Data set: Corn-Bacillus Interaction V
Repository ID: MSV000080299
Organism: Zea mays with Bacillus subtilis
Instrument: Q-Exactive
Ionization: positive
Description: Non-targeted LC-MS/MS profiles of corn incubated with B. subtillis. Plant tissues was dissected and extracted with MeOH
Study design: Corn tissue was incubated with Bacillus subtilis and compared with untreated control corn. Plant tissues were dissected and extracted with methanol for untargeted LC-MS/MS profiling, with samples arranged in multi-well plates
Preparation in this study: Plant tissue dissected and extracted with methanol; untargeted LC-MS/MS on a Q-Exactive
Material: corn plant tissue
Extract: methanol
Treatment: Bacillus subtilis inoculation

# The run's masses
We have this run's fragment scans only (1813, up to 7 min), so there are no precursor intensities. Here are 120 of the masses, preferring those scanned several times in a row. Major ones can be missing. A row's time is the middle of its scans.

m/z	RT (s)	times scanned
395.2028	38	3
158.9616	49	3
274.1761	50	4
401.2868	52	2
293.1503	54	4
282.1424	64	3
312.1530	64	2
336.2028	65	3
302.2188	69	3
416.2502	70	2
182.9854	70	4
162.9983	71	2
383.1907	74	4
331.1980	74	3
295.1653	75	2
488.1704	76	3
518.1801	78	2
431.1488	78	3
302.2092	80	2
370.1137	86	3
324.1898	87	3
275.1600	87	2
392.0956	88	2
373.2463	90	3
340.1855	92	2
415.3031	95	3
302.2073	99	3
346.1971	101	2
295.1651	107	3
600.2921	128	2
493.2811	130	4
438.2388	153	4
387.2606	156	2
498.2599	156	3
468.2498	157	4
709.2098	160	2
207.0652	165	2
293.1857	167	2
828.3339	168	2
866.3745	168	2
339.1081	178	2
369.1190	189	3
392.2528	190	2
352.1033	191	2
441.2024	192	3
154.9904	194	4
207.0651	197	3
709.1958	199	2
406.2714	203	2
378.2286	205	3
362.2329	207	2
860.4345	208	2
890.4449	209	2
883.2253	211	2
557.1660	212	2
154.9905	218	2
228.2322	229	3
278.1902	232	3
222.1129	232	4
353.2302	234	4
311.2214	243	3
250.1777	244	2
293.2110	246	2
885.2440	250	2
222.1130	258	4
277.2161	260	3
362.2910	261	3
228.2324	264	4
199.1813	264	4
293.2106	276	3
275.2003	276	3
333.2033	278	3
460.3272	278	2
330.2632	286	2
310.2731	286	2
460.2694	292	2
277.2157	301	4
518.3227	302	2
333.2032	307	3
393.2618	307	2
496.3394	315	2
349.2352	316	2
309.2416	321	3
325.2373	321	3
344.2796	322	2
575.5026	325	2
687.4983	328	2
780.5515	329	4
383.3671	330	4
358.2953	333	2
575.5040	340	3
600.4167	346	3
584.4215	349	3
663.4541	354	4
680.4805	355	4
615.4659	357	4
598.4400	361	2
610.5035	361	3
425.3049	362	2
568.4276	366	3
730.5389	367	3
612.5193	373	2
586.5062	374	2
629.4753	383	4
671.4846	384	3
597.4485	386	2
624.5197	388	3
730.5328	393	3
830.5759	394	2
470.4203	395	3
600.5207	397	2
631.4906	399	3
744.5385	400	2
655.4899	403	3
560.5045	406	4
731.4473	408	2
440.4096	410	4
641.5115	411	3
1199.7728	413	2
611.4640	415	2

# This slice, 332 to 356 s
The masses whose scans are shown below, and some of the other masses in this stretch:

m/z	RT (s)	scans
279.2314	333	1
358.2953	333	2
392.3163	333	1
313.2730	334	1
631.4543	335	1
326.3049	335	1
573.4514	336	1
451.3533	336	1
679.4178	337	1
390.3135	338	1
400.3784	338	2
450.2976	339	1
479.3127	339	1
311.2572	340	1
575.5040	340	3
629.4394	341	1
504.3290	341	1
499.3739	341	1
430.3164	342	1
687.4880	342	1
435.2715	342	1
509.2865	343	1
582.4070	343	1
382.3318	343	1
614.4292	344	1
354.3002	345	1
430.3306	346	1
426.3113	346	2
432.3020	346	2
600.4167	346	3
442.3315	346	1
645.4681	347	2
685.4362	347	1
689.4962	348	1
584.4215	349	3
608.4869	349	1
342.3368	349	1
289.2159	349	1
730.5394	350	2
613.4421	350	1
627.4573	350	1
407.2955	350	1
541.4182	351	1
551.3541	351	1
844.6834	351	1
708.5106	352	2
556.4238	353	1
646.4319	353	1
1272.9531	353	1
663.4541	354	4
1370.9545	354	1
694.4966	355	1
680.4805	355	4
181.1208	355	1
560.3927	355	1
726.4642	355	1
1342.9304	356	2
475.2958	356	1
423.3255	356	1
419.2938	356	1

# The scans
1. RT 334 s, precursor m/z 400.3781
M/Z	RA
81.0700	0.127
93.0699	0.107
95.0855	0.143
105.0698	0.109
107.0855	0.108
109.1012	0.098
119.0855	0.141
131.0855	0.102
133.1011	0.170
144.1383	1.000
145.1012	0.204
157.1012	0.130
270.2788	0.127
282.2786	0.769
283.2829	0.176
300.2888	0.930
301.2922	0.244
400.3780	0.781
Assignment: Likely formula C24H49NO3 ([M+H]+, ion C24H50NO3+).
Assigned peaks:
81.0700 = C6H9+
93.0699 = C7H9+
95.0855 = C7H11+
105.0698 = C8H9+
107.0855 = C8H11+
109.1012 = C8H13+
119.0855 = C9H11+
131.0855 = C10H11+
133.1011 = C10H13+
144.1383 = C8H18NO+
145.1012 = C11H13+
270.2788 = C17H36NO+ (C7H14O2 lost)
282.2786 = C18H36NO+ (C6H14O2 lost)
300.2888 = C18H38NO2+ (C6H12O lost)
400.3780 = C24H50NO3+ precursor

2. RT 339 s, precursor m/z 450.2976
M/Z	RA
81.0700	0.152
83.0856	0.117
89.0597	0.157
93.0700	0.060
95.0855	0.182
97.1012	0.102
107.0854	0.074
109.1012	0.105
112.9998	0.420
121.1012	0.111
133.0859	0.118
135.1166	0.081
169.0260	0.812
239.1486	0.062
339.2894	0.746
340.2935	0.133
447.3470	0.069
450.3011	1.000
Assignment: Tentatively the lipid FA 18:2 amide of phenylalanine (C27H41NO3, [M+Na]+). Another ion of the same compound would help confirm this.
Assigned peaks:
81.0700 = C6H9+
83.0856 = C6H11+
93.0700 = C7H9+
95.0855 = C7H11+
97.1012 = C7H13+
107.0854 = C8H11+
109.1012 = C8H13+
121.1012 = C9H13+
135.1166 = C10H15+
169.0260 = C9H6NaO2+
339.2894 = C21H39O3+ (C6H2NNa lost)
450.3011 = C27H41NNaO3+ precursor

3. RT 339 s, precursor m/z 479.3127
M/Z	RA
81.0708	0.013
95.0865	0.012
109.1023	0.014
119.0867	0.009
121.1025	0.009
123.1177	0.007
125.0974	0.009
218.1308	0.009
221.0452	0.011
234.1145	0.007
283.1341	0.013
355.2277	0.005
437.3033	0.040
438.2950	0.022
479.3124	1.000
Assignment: Precursor loses C2H2O to 437.3033. Fragments with one fitting formula: 123.1177 C9H15+, 109.1023 C8H13+, 95.0865 C7H11+, 81.0708 C6H9+. Formula: undetermined. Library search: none.

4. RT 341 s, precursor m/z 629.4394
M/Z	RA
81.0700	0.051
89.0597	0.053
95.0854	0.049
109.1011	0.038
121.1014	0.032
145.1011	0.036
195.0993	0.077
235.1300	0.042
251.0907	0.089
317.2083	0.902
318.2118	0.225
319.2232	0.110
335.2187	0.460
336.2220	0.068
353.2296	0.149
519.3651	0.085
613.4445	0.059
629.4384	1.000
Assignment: Likely formula C36H62O7 ([M+Na]+, ion C36H62NaO7+). Likely class: Fatty Acyls.
Assigned peaks:
81.0700 = C6H9+
95.0854 = C7H11+
109.1011 = C8H13+
195.0993 = C9H16NaO3+
235.1300 = C12H20NaO3+
317.2083 = C18H30NaO3+
319.2232 = C18H32NaO3+
335.2187 = C18H32NaO4+
353.2296 = C18H34NaO5+
629.4384 = C36H62NaO7+ precursor

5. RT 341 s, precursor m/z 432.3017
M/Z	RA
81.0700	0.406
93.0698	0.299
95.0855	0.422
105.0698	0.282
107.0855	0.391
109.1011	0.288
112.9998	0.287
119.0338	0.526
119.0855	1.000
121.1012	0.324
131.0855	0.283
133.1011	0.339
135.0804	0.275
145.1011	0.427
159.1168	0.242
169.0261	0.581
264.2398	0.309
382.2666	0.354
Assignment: Fragments with one fitting formula: 159.1168 C12H15+, 145.1011 C11H13+, 133.1011 C10H13+, 131.0855 C10H11+, 121.1012 C9H13+, 119.0855 C9H11+, 109.1011 C8H13+, 107.0855 C8H11+, 105.0698 C8H9+, 95.0855 C7H11+, 93.0698 C7H9+, 81.0700 C6H9+. Formula: undetermined. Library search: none.

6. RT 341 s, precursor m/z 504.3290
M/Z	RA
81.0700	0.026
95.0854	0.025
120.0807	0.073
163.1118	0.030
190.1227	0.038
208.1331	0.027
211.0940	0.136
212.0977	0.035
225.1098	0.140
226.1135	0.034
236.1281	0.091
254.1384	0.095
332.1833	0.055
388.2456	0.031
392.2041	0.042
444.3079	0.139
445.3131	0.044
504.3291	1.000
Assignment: Tentative composition C24H51KNO7+. Another ion of the same compound would help confirm this.

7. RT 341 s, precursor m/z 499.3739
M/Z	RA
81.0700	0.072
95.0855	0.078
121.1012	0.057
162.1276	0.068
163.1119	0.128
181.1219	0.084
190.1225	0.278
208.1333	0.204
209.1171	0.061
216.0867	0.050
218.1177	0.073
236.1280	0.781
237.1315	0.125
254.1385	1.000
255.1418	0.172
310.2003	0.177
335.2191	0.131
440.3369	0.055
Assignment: Tentative composition C27H51N2O6+.
Assigned peaks:
81.0700 = C6H9+
95.0855 = C7H11+
121.1012 = C9H13+
162.1276 = C11H16N+
163.1119 = C11H15O+
181.1219 = C11H17O2+
190.1225 = C12H16NO+
208.1333 = C12H18NO2+
209.1171 = C12H17O3+
216.0867 = C9H14NO5+
218.1177 = C13H16NO2+
236.1280 = C13H18NO3+
254.1385 = C13H20NO4+
310.2003 = C17H28NO4+ (C10H23NO2 lost)
335.2191 = C15H31N2O6+ (C12H20 lost)
440.3369 = C25H46NO5+ (C2H5NO lost)

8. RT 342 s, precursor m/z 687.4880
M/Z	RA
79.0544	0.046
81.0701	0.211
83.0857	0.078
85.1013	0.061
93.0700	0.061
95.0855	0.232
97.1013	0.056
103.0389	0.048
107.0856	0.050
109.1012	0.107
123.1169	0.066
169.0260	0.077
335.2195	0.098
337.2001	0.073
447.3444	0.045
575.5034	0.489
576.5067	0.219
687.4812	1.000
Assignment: Fragments with one fitting formula: 123.1169 C9H15+, 109.1012 C8H13+, 107.0856 C8H11+, 103.0389 C4H7O3+, 97.1013 C7H13+, 95.0855 C7H11+, 93.0700 C7H9+, 85.1013 C6H13+, 83.0857 C6H11+, 81.0701 C6H9+, 79.0544 C6H7+. Formula candidates: C38H73O6P2+, score 0.28. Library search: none.

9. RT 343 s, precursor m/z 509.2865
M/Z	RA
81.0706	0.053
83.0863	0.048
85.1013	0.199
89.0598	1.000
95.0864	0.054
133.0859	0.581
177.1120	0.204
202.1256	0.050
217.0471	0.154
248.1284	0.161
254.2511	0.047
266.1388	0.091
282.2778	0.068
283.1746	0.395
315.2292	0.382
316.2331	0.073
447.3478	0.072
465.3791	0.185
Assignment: Likely formula C29H42O6 ([M+Na]+, ion C29H42NaO6+).
Assigned peaks:
81.0706 = C6H9+
83.0863 = C6H11+
85.1013 = C6H13+
95.0864 = C7H11+
217.0471 = C10H10NaO4+
315.2292 = C19H32NaO2+ (C10H10O4 lost)

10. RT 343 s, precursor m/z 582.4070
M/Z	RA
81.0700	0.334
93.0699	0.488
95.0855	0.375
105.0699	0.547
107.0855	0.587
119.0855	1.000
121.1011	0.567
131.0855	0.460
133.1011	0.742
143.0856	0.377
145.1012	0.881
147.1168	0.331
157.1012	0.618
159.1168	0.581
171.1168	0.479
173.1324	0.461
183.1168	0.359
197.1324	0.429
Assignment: Fragments with one fitting formula: 173.1324 C13H17+, 171.1168 C13H15+, 159.1168 C12H15+, 157.1012 C12H13+, 147.1168 C11H15+, 145.1012 C11H13+, 143.0856 C11H11+, 133.1011 C10H13+, 131.0855 C10H11+, 121.1011 C9H13+, 119.0855 C9H11+, 107.0855 C8H11+, 105.0699 C8H9+, 95.0855 C7H11+, 93.0699 C7H9+, 81.0700 C6H9+. Formula: undetermined. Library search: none.

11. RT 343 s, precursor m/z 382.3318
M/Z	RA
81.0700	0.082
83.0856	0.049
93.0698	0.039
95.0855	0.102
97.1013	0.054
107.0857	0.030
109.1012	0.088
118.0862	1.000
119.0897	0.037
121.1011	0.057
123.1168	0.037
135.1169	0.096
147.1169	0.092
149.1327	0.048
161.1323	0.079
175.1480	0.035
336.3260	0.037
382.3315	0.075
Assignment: Tentatively the lipid FA 18:1 amide of norvaline (C23H43NO3, [M+H]+).
Assigned peaks:
81.0700 = C6H9+
83.0856 = C6H11+
95.0855 = C7H11+
97.1013 = C7H13+
109.1012 = C8H13+
118.0862 = C5H12NO2+
121.1011 = C9H13+
135.1169 = C10H15+
147.1169 = C11H15+
149.1327 = C11H17+
161.1323 = C12H17+
382.3315 = C23H44NO3+ precursor

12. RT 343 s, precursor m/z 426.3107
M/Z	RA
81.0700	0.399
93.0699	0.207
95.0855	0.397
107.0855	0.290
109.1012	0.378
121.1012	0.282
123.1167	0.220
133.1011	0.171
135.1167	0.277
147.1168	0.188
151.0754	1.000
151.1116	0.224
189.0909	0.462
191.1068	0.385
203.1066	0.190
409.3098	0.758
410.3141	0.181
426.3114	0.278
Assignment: Fragments with one fitting formula: 147.1168 C11H15+, 135.1167 C10H15+, 133.1011 C10H13+, 123.1167 C9H15+, 121.1012 C9H13+, 109.1012 C8H13+, 107.0855 C8H11+, 95.0855 C7H11+, 93.0699 C7H9+, 81.0700 C6H9+. Formula candidates: C26H40N3O2+, score 0.25. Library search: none.

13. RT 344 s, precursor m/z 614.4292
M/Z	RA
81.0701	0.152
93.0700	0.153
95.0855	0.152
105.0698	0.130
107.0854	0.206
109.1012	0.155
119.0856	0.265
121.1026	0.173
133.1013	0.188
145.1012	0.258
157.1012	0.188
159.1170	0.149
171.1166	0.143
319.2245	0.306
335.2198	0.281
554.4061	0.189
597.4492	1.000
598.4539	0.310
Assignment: Precursor loses C2H4O2 to 554.4061. Fragments with one fitting formula: 171.1166 C13H15+, 159.1170 C12H15+, 157.1012 C12H13+, 145.1012 C11H13+, 133.1013 C10H13+, 119.0856 C9H11+, 109.1012 C8H13+, 107.0854 C8H11+, 105.0698 C8H9+, 95.0855 C7H11+, 93.0700 C7H9+, 81.0701 C6H9+. Formula: undetermined. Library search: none.

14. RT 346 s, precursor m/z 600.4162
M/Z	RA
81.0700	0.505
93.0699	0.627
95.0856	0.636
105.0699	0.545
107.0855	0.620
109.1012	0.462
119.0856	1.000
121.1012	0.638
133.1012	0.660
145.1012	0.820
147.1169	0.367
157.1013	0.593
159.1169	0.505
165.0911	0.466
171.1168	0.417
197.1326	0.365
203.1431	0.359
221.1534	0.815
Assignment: Tentative composition C40H55O4+. What was isolated is the M+1 isotope of that ion.

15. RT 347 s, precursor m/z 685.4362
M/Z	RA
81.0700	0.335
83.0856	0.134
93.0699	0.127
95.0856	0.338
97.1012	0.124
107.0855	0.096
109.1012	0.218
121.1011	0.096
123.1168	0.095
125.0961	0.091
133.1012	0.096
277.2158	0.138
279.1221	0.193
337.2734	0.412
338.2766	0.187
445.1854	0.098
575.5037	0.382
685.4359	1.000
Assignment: The ion is C42H63NaO4P+. Likely class: Organic phosphoric acids and derivatives. Another ion of the same compound would help confirm this.
Assigned peaks:
81.0700 = C6H9+
83.0856 = C6H11+
93.0699 = C7H9+
95.0856 = C7H11+
97.1012 = C7H13+
107.0855 = C8H11+
109.1012 = C8H13+
121.1011 = C9H13+
123.1168 = C9H15+
125.0961 = C8H13O+
133.1012 = C10H13+
685.4359 = C42H63NaO4P+ precursor

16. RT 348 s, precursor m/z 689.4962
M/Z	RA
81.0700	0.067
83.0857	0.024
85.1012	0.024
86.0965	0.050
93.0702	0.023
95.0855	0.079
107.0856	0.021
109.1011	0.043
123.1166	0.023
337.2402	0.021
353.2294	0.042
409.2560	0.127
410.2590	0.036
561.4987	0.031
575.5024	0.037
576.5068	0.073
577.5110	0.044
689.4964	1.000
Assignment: Fragments with one fitting formula: 123.1166 C9H15+, 109.1011 C8H13+, 107.0856 C8H11+, 95.0855 C7H11+, 93.0702 C7H9+, 86.0965 C5H12N+, 85.1012 C6H13+, 83.0857 C6H11+, 81.0700 C6H9+. Often a marker: 86.0965 (leucine or isoleucine immonium); isomers are possible. Formula: undetermined. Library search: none.

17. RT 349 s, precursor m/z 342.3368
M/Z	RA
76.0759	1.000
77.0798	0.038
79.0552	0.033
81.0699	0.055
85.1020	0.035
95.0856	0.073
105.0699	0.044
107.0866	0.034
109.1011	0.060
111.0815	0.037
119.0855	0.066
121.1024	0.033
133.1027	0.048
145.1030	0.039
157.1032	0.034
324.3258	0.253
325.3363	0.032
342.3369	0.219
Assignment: [M+H]+ of C21H43NO2; a weak lead is N-(2-hydroxypropyl)octadecanamide, CCCCCCCCCCCCCCCCCC(=O)NCC(C)O or something close to it. Likely class: Fatty Acyls.
Assigned peaks:
76.0759 = C3H10NO+
81.0699 = C6H9+
95.0856 = C7H11+
105.0699 = C8H9+
109.1011 = C8H13+
119.0855 = C9H11+
324.3258 = C21H42NO+ (H2O lost)
342.3369 = C21H44NO2+ precursor

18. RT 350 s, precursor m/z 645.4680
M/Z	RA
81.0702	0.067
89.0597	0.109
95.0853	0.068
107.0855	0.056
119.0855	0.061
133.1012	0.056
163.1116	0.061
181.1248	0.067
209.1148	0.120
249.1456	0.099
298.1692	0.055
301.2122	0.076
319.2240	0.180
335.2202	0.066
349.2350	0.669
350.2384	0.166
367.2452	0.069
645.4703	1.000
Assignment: Likely formula C37H66O7 ([M+Na]+, ion C37H66NaO7+).
Assigned peaks:
81.0702 = C6H9+
95.0853 = C7H11+
107.0855 = C8H11+
119.0855 = C9H11+
133.1012 = C10H13+
163.1116 = C11H15O+
209.1148 = C10H18NaO3+
249.1456 = C13H22NaO3+
301.2122 = C18H30NaO2+
319.2240 = C18H32NaO3+
349.2350 = C19H34NaO4+
367.2452 = C19H36NaO5+
645.4703 = C37H66NaO7+ precursor

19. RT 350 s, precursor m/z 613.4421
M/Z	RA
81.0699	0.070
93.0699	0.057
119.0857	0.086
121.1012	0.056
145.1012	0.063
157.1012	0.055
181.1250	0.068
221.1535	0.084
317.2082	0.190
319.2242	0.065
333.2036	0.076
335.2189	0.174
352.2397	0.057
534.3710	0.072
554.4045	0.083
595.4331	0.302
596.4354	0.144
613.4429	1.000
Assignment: Precursor loses H2O to 595.4331. Fragments with one fitting formula: 157.1012 C12H13+, 145.1012 C11H13+, 121.1012 C9H13+, 119.0857 C9H11+, 93.0699 C7H9+, 81.0699 C6H9+. Formula: undetermined. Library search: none.

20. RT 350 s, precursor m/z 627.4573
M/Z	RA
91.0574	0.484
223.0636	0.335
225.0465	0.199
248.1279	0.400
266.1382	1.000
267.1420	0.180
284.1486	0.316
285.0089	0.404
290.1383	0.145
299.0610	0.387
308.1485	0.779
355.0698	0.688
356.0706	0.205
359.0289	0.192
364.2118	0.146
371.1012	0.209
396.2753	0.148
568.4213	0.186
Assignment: Reads as siloxane background ion.

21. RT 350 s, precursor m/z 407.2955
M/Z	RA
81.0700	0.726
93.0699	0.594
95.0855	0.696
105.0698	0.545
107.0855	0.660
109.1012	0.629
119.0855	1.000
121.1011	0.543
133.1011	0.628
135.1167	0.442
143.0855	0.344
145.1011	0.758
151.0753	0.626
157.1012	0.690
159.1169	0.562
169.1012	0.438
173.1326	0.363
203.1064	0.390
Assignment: Fragments with one fitting formula: 173.1326 C13H17+, 169.1012 C13H13+, 159.1169 C12H15+, 157.1012 C12H13+, 145.1011 C11H13+, 143.0855 C11H11+, 135.1167 C10H15+, 133.1011 C10H13+, 121.1011 C9H13+, 119.0855 C9H11+, 109.1012 C8H13+, 107.0855 C8H11+, 105.0698 C8H9+, 95.0855 C7H11+, 93.0699 C7H9+, 81.0700 C6H9+. Formula: undetermined. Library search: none.

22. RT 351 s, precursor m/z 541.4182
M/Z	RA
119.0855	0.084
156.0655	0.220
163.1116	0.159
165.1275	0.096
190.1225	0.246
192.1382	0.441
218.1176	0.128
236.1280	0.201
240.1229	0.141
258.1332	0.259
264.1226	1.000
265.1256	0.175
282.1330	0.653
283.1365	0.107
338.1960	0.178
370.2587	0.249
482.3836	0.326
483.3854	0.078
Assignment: Fragments with one fitting formula: 119.0855 C9H11+. Formula: undetermined. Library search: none.

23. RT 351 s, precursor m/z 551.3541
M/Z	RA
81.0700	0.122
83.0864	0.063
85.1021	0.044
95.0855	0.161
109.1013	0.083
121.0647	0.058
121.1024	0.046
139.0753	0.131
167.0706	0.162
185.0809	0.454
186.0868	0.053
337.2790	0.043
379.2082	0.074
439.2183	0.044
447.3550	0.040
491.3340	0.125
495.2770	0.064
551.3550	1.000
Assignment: Likely formula C29H52O8 ([M+Na]+, ion C29H52NaO8+). This scan alone may not settle the call.
Assigned peaks:
81.0700 = C6H9+
83.0864 = C6H11+
85.1021 = C6H13+
95.0855 = C7H11+
109.1013 = C8H13+
121.0647 = C8H9O+
139.0753 = C8H11O2+
167.0706 = C9H11O3+
185.0809 = C9H13O4+
379.2082 = C19H32NaO6+ (C10H20O2 lost)
491.3340 = C27H48NaO6+ (C2H4O2 lost)
551.3550 = C29H52NaO8+ precursor

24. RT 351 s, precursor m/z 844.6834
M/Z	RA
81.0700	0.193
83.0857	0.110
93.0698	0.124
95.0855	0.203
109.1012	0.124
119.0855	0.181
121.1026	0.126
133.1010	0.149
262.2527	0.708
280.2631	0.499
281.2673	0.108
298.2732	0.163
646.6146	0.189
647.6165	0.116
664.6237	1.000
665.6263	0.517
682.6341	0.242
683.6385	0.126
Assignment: Tentatively the lipid HexCer 42:1;O4 (C48H93NO10, [M+H]+).
Assigned peaks:
81.0700 = C6H9+
83.0857 = C6H11+
93.0698 = C7H9+
95.0855 = C7H11+
109.1012 = C8H13+
119.0855 = C9H11+
133.1010 = C10H13+
262.2527 = C18H32N+
280.2631 = C18H34NO+
298.2732 = C18H36NO2+
646.6146 = C42H80NO3+ (C6H14O7 lost)
647.6165 = C46H79O+
664.6237 = C42H82NO4+ (C6H12O6 lost)
665.6263 = C46H81O2+
682.6341 = C42H84NO5+ (C6H10O5 lost)

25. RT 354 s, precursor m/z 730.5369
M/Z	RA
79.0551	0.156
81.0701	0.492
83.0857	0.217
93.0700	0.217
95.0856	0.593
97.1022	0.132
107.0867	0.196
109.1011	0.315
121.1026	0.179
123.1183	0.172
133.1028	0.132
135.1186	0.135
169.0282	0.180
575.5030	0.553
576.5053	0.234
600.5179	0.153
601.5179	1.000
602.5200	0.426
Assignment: Likely formula C40H76NO8P ([M+H]+, ion C40H77NO8P+). This scan alone may not settle the call.
Assigned peaks:
79.0551 = C6H7+
81.0701 = C6H9+
83.0857 = C6H11+
93.0700 = C7H9+
95.0856 = C7H11+
97.1022 = C7H13+
109.1011 = C8H13+
575.5030 = C37H67O4+ (C3H10NO4P lost)
601.5179 = C39H69O4+
Structure candidates for C40H76NO8P [M+H]+, most likely first:
0.08 PE-NMe(18:2(9Z,12Z)/16:0), CCCCCC=CCC=CCCCCCCCC(=O)OCC(COP(=O)(O)OCCNC)OC(=O)CCCCCCCCCCCCCCC
0.05 PE-NMe(16:0/18:2(9Z,12Z)), CCCCCC=CCC=CCCCCCCCC(=O)OC(COC(=O)CCCCCCCCCCCCCCC)COP(=O)(O)OCCNC
0.87 none of these

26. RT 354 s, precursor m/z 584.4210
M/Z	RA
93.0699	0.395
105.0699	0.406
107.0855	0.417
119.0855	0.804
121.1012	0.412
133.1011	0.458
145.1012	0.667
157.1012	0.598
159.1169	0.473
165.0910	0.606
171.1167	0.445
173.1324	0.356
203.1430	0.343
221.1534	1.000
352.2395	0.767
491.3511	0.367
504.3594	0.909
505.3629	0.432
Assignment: Fragments with one fitting formula: 173.1324 C13H17+, 171.1167 C13H15+, 159.1169 C12H15+, 157.1012 C12H13+, 145.1012 C11H13+, 133.1011 C10H13+, 121.1012 C9H13+, 119.0855 C9H11+, 107.0855 C8H11+, 105.0699 C8H9+, 93.0699 C7H9+. Formula: undetermined. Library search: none.

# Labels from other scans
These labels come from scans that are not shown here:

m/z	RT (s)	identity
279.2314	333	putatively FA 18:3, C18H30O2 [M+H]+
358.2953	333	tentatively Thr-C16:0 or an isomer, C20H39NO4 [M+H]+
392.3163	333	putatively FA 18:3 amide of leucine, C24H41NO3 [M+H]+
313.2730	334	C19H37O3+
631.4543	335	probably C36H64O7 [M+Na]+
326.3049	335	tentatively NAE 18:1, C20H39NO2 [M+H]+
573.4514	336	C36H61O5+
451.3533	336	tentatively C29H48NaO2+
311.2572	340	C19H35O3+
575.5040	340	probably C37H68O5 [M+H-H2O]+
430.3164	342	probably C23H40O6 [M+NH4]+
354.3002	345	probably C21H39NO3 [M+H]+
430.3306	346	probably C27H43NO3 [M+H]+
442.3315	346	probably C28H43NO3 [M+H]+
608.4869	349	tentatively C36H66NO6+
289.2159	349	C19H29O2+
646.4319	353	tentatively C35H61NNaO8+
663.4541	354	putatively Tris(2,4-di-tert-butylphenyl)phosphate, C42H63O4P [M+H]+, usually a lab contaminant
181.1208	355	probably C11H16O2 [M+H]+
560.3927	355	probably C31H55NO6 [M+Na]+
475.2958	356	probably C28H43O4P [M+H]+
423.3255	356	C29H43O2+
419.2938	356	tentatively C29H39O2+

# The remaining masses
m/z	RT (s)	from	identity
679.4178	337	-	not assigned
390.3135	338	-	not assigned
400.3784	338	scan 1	probably C24H49NO3 [M+H]+
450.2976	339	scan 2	tentatively FA 18:2 amide of phenylalanine, C27H41NO3 [M+Na]+
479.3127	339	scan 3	not assigned
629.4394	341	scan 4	probably C36H62O7 [M+Na]+
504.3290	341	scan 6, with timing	tentatively C24H51KNO7+, though it may just be [M+NH4]+ of the molecule that gives 509.2865 (C29H42O6)
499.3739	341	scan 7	tentatively C27H51N2O6+
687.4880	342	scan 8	not assigned
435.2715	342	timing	probably [M+Na]+ of the molecule that gives 430.3164 (C23H40O6)
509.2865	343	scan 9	probably C29H42O6 [M+Na]+
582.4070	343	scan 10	not assigned
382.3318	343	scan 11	tentatively FA 18:1 amide of norvaline, C23H43NO3 [M+H]+
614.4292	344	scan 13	not assigned
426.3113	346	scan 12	not assigned
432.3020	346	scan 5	not assigned
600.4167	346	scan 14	perhaps an isotope peak of C40H55O4+
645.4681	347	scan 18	probably C37H66O7 [M+Na]+
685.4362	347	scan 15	probably C42H63NaO4P+
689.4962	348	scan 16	not assigned
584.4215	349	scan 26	not assigned
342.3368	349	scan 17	tentatively N-(2-hydroxypropyl)octadecanamide or an isomer, C21H43NO2 [M+H]+
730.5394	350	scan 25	probably C40H76NO8P [M+H]+
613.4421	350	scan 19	not assigned
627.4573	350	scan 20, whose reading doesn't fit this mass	not assigned
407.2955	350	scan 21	not assigned
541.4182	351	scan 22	not assigned
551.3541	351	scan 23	probably C29H52O8 [M+Na]+
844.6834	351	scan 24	tentatively HexCer 42:1;O4, C48H93NO10 [M+H]+
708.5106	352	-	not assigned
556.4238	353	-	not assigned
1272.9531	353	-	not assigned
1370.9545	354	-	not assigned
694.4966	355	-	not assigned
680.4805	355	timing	probably [M+NH4]+ of the molecule that gives 663.4541 (putatively Tris(2,4-di-tert-butylphenyl)phosphate), usually a lab contaminant
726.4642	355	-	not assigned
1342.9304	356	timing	probably [2M+NH4]+ of the molecule that gives 663.4541 (putatively Tris(2,4-di-tert-butylphenyl)phosphate), usually a lab contaminant

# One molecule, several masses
- At 342 s, 2 masses probably come from one molecule, C23H40O6: 430.3164 [M+NH4]+ and 435.2715 [M+Na]+.
- At 354 s, 3 masses probably come from one molecule, putatively Tris(2,4-di-tert-butylphenyl)phosphate (C42H63O4P), usually a lab contaminant: 663.4541 [M+H]+, 680.4805 [M+NH4]+ and 1342.9304 [2M+NH4]+.